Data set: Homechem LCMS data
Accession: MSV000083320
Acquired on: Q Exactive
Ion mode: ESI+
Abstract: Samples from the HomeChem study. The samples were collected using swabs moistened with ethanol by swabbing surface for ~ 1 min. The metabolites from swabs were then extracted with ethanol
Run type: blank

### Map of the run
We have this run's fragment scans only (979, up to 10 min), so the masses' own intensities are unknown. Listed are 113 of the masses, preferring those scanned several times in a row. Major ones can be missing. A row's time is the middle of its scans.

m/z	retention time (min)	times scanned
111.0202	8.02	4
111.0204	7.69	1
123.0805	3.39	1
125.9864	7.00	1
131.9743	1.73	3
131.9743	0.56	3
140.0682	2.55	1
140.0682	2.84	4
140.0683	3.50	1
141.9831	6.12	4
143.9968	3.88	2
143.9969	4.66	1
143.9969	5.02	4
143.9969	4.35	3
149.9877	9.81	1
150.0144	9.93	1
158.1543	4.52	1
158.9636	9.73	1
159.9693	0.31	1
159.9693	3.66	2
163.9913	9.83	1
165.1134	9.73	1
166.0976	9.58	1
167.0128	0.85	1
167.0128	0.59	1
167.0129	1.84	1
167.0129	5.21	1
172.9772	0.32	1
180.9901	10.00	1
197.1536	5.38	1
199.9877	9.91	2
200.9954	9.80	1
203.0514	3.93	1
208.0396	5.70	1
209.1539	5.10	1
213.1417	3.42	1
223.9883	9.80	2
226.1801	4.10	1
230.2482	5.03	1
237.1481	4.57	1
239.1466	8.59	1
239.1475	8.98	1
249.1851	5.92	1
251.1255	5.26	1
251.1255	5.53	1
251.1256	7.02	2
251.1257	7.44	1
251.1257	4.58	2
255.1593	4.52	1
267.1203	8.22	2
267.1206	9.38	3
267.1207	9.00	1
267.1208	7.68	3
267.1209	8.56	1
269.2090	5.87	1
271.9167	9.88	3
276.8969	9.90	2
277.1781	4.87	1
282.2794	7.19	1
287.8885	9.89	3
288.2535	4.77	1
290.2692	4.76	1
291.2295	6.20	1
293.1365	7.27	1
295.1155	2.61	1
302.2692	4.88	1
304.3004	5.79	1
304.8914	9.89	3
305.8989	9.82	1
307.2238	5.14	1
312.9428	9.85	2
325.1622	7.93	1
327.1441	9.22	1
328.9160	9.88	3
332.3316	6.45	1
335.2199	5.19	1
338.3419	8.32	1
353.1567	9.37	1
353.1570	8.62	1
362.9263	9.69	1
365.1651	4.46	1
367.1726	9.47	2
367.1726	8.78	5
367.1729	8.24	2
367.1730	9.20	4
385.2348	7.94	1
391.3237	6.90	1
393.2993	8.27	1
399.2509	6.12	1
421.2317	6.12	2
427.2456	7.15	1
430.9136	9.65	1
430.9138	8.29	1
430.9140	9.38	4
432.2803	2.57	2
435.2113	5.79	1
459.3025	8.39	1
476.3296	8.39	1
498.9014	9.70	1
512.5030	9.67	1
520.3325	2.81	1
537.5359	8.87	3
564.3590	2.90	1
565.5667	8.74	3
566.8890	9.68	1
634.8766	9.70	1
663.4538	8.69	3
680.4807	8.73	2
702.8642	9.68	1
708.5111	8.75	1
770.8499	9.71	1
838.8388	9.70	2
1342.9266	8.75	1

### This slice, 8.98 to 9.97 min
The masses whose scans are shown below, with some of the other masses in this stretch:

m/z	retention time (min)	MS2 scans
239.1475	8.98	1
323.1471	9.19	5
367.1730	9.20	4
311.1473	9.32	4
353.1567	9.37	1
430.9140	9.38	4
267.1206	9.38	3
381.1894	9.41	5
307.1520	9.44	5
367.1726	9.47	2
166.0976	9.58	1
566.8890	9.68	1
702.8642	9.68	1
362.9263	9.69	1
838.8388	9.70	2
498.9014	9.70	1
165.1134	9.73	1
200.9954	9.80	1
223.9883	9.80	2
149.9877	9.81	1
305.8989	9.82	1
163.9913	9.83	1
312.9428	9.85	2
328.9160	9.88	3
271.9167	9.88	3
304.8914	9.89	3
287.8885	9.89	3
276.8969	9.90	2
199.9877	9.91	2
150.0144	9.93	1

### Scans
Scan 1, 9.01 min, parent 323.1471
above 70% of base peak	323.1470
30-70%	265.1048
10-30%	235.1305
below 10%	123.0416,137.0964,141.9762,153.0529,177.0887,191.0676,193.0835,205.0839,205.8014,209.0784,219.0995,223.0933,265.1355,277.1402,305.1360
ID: Ion C15H24NaO6+, likely [M+Na]+ of C15H24O6; structure open.
Peak formulas, by exact mass: 323.1470: C15H24NaO6+ (precursor); 277.1402: C14H22NaO4+ (CH2O2 lost); 265.1048: C12H18NaO5+ (C3H6O lost); 235.1305: C12H20NaO3+ (C3H4O3 lost); 223.0933: C10H16NaO4+; 219.0995: C11H16NaO3+; 209.0784: C9H14NaO4+; 191.0676: C9H12NaO3+; 177.0887: C9H14NaO2+; 123.0416: C5H8NaO2+

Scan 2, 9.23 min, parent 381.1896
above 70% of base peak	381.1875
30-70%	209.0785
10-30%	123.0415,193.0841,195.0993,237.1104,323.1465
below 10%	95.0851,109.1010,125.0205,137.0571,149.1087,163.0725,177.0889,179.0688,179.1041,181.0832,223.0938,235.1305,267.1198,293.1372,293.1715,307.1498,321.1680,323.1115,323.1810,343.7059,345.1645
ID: Ion C18H30NaO7+, likely [M+Na]+ of C18H30O7; structure open.
Peak formulas, by exact mass: 381.1875: C18H30NaO7+ (precursor); 323.1810: C16H28NaO5+ (C2H2O2 lost); 323.1465: C15H24NaO6+ (C3H6O lost); 323.1115: C14H20NaO7+ (C4H10 lost); 321.1680: C16H26NaO5+ (C2H4O2 lost); 307.1498: C15H24NaO5+ (C3H6O2 lost); 293.1715: C15H26NaO4+ (C3H4O3 lost); 267.1198: C12H20NaO5+; 237.1104: C11H18NaO4+; 235.1305: C12H20NaO3+; 223.0938: C10H16NaO4+; 209.0785: C9H14NaO4+; 195.0993: C9H16NaO3+; 193.0841: C9H14NaO3+; 181.0832: C8H14NaO3+; 179.1041: C9H16NaO2+; 179.0688: C8H12NaO3+; 177.0889: C9H14NaO2+; 163.0725: C8H12NaO2+; 137.0571: C6H10NaO2+; 125.0205: C4H6NaO3+; 123.0415: C5H8NaO2+; 109.1010: C8H13+; 95.0851: C7H11+

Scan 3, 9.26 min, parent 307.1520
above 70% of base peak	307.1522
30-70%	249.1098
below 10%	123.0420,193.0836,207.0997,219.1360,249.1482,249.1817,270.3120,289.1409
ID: Ion C15H24NaO5+, likely [M+Na]+ of C15H24O5; structure open.
Peak formulas, by exact mass: 307.1522: C15H24NaO5+ (precursor); 289.1409: C15H22NaO4+ (H2O lost); 249.1482: C15H21O3+; 249.1098: C12H18NaO4+ (C3H6O lost); 219.1360: C12H20NaO2+ (C3H4O3 lost); 207.0997: C10H16NaO3+; 193.0836: C9H14NaO3+; 123.0420: C5H8NaO2+

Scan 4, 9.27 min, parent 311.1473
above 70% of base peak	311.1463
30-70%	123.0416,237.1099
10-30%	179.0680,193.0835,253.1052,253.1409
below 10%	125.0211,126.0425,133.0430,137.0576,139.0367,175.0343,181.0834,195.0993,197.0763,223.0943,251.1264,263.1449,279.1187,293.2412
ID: Ion C14H24NaO6+, likely [M+Na]+ of C14H24O6; structure open.
Peak formulas, by exact mass: 311.1463: C14H24NaO6+ (precursor); 279.1187: C13H20NaO5+ (CH4O lost); 253.1409: C12H22NaO4+ (C2H2O2 lost); 253.1052: C11H18NaO5+ (C3H6O lost); 251.1264: C12H20NaO4+ (C2H4O2 lost); 237.1099: C11H18NaO4+ (C3H6O2 lost); 223.0943: C10H16NaO4+ (C4H8O2 lost); 195.0993: C9H16NaO3+; 193.0835: C9H14NaO3+; 181.0834: C8H14NaO3+; 179.0680: C8H12NaO3+; 139.0367: C5H8NaO3+; 137.0576: C6H10NaO2+; 125.0211: C4H6NaO3+; 123.0416: C5H8NaO2+

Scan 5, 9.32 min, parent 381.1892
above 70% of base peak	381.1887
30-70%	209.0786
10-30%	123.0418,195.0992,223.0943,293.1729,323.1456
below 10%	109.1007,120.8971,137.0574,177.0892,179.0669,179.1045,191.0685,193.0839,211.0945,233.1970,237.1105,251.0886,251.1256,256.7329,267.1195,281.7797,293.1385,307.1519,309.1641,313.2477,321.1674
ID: Ion C18H30NaO7+, likely [M+Na]+ of C18H30O7; structure open.
Peak formulas, by exact mass: 381.1887: C18H30NaO7+ (precursor); 323.1456: C15H24NaO6+ (C3H6O lost); 321.1674: C16H26NaO5+ (C2H4O2 lost); 307.1519: C15H24NaO5+ (C3H6O2 lost); 293.1385: C16H21O5+; 267.1195: C12H20NaO5+; 251.1256: C12H20NaO4+; 251.0886: C11H16NaO5+; 237.1105: C11H18NaO4+; 223.0943: C10H16NaO4+; 211.0945: C9H16NaO4+; 209.0786: C9H14NaO4+; 195.0992: C9H16NaO3+; 193.0839: C9H14NaO3+; 191.0685: C9H12NaO3+; 179.1045: C9H16NaO2+; 179.0669: C8H12NaO3+; 177.0892: C9H14NaO2+; 137.0574: C6H10NaO2+; 123.0418: C5H8NaO2+; 109.1007: C8H13+

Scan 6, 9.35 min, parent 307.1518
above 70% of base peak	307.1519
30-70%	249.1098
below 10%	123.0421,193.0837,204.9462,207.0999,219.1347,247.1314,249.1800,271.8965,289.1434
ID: Ion C15H24NaO5+, likely [M+Na]+ of C15H24O5; structure open.
Peak formulas, by exact mass: 307.1519: C15H24NaO5+ (precursor); 249.1098: C12H18NaO4+ (C3H6O lost); 247.1314: C13H20NaO3+ (C2H4O2 lost); 219.1347: C12H20NaO2+ (C3H4O3 lost); 207.0999: C10H16NaO3+; 193.0837: C9H14NaO3+; 123.0421: C5H8NaO2+

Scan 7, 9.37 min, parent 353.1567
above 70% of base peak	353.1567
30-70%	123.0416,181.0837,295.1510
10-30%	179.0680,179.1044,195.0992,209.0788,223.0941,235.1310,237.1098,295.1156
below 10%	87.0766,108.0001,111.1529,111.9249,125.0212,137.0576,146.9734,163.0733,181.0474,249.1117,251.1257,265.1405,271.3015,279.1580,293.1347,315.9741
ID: Ion formula probably C16H26NaO7+.
Peak formulas, by exact mass: 353.1567: C16H26NaO7+ (precursor); 295.1510: C14H24NaO5+ (C2H2O2 lost); 295.1156: C13H20NaO6+ (C3H6O lost); 293.1347: C14H22NaO5+ (C2H4O2 lost); 265.1405: C13H22NaO4+ (C3H4O3 lost); 251.1257: C12H20NaO4+; 249.1117: C14H17O4+; 237.1098: C11H18NaO4+; 235.1310: C12H20NaO3+; 223.0941: C10H16NaO4+; 209.0788: C9H14NaO4+; 195.0992: C9H16NaO3+; 181.0837: C8H14NaO3+; 181.0474: C7H10NaO4+; 179.1044: C9H16NaO2+; 179.0680: C8H12NaO3+; 163.0733: C8H12NaO2+; 137.0576: C6H10NaO2+; 125.0212: C4H6NaO3+; 123.0416: C5H8NaO2+

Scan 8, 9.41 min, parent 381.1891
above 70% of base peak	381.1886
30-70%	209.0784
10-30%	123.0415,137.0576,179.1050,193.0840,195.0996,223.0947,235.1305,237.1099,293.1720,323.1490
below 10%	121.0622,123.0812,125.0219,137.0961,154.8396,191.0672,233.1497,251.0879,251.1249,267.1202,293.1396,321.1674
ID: Ion C18H30NaO7+, likely [M+Na]+ of C18H30O7; structure open.
Peak formulas, by exact mass: 381.1886: C18H30NaO7+ (precursor); 321.1674: C16H26NaO5+ (C2H4O2 lost); 293.1720: C15H26NaO4+ (C3H4O3 lost); 293.1396: C16H21O5+; 267.1202: C12H20NaO5+; 251.1249: C12H20NaO4+; 251.0879: C11H16NaO5+; 237.1099: C11H18NaO4+; 235.1305: C12H20NaO3+; 233.1497: C13H22NaO2+; 223.0947: C10H16NaO4+; 209.0784: C9H14NaO4+; 195.0996: C9H16NaO3+; 193.0840: C9H14NaO3+; 191.0672: C9H12NaO3+; 179.1050: C9H16NaO2+; 137.0961: C9H13O+; 137.0576: C6H10NaO2+; 125.0219: C4H6NaO3+; 123.0812: C8H11O+; 123.0415: C5H8NaO2+; 121.0622: C6H10NaO+

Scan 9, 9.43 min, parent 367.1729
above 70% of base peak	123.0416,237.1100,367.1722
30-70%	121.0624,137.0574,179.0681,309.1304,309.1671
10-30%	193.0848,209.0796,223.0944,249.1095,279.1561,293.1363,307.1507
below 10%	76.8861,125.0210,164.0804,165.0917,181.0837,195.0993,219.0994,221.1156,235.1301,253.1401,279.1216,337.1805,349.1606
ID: Ion C17H28NaO7+, likely [M+Na]+ of C17H28O7; structure open.
Peak formulas, by exact mass: 367.1722: C17H28NaO7+ (precursor); 349.1606: C17H26NaO6+ (H2O lost); 309.1671: C15H26NaO5+ (C2H2O2 lost); 309.1304: C14H22NaO6+ (C3H6O lost); 307.1507: C15H24NaO5+ (C2H4O2 lost); 293.1363: C14H22NaO5+ (C3H6O2 lost); 279.1561: C14H24NaO4+ (C3H4O3 lost); 253.1401: C12H22NaO4+; 249.1095: C12H18NaO4+; 237.1100: C11H18NaO4+; 235.1301: C12H20NaO3+; 223.0944: C10H16NaO4+; 221.1156: C11H18NaO3+; 219.0994: C11H16NaO3+; 195.0993: C9H16NaO3+; 193.0848: C11H13O3+; 181.0837: C8H14NaO3+; 179.0681: C8H12NaO3+; 165.0917: C10H13O2+; 137.0574: C6H10NaO2+; 125.0210: C4H6NaO3+; 123.0416: C5H8NaO2+; 121.0624: C6H10NaO+

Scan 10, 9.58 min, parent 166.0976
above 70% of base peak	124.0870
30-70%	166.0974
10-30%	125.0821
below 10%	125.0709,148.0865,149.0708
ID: Ion C8H12N3O+, likely [M+H]+ of C8H11N3O; structure open.
Chance of each structure for C8H11N3O [M+H]+: N-(2,5-dimethylpyrimidin-4-yl)acetamide, CC(=O)Nc1nc(C)ncc1C (in silico) (0.09); CC(=O)Nc1cnc(C)nc1C (in silico) (0.04); CC(=O)Nc1nc(C)cnc1C (in silico) (0.04); not listed (0.83)
Peak formulas, by exact mass: 166.0974: C8H12N3O+ (precursor); 125.0709: C6H9N2O+ (C2H3N lost); 124.0870: C6H10N3+ (C2H2O lost)

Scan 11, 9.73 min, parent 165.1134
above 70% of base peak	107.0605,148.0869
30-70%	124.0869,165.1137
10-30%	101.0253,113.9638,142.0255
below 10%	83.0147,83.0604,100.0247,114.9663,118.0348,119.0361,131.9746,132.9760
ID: The ion is C8H13N4+.
Peak formulas, by exact mass: 165.1137: C8H13N4+ (precursor); 148.0869: C8H10N3+ (NH3 lost); 124.0869: C6H10N3+ (C2H3N lost); 107.0605: C6H7N2+ (C2H6N2 lost); 83.0604: C4H7N2+ (C4H6N2 lost)

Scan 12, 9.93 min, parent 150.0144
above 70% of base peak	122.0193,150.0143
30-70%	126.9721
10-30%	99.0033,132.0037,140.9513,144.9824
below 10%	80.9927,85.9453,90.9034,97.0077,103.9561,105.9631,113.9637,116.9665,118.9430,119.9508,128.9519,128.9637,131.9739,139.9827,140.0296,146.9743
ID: Precursor loses H2O to 132.0037, CO to 122.0193.

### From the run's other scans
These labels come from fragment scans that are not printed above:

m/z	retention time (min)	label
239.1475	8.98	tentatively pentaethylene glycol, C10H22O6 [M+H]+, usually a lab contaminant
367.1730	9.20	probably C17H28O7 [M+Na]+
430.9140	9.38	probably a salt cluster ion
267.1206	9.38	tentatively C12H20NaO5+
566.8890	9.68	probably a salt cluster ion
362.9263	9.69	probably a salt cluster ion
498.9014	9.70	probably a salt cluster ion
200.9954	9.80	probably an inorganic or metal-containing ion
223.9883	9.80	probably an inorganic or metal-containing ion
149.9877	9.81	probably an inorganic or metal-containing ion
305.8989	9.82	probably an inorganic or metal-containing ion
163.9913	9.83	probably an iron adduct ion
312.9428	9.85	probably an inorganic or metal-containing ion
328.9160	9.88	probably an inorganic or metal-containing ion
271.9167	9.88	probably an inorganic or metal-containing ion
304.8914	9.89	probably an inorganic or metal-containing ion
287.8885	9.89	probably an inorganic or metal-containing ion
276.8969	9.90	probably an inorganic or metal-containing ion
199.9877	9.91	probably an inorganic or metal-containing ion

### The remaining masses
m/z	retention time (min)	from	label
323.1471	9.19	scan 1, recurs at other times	probably C15H24O6 [M+Na]+ (perhaps background, or a peak's tail)
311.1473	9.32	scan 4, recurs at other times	probably C14H24O6 [M+Na]+ (perhaps background, or a peak's tail)
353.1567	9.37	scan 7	tentatively C16H26NaO7+
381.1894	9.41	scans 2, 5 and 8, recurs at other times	probably C18H30O7 [M+Na]+ (perhaps background, or a peak's tail)
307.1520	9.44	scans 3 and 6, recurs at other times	probably C15H24O5 [M+Na]+ (perhaps background, or a peak's tail)
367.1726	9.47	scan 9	probably C17H28O7 [M+Na]+
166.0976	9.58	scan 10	probably C8H11N3O [M+H]+
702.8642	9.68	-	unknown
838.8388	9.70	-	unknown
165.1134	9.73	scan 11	C8H13N4+
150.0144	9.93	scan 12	unknown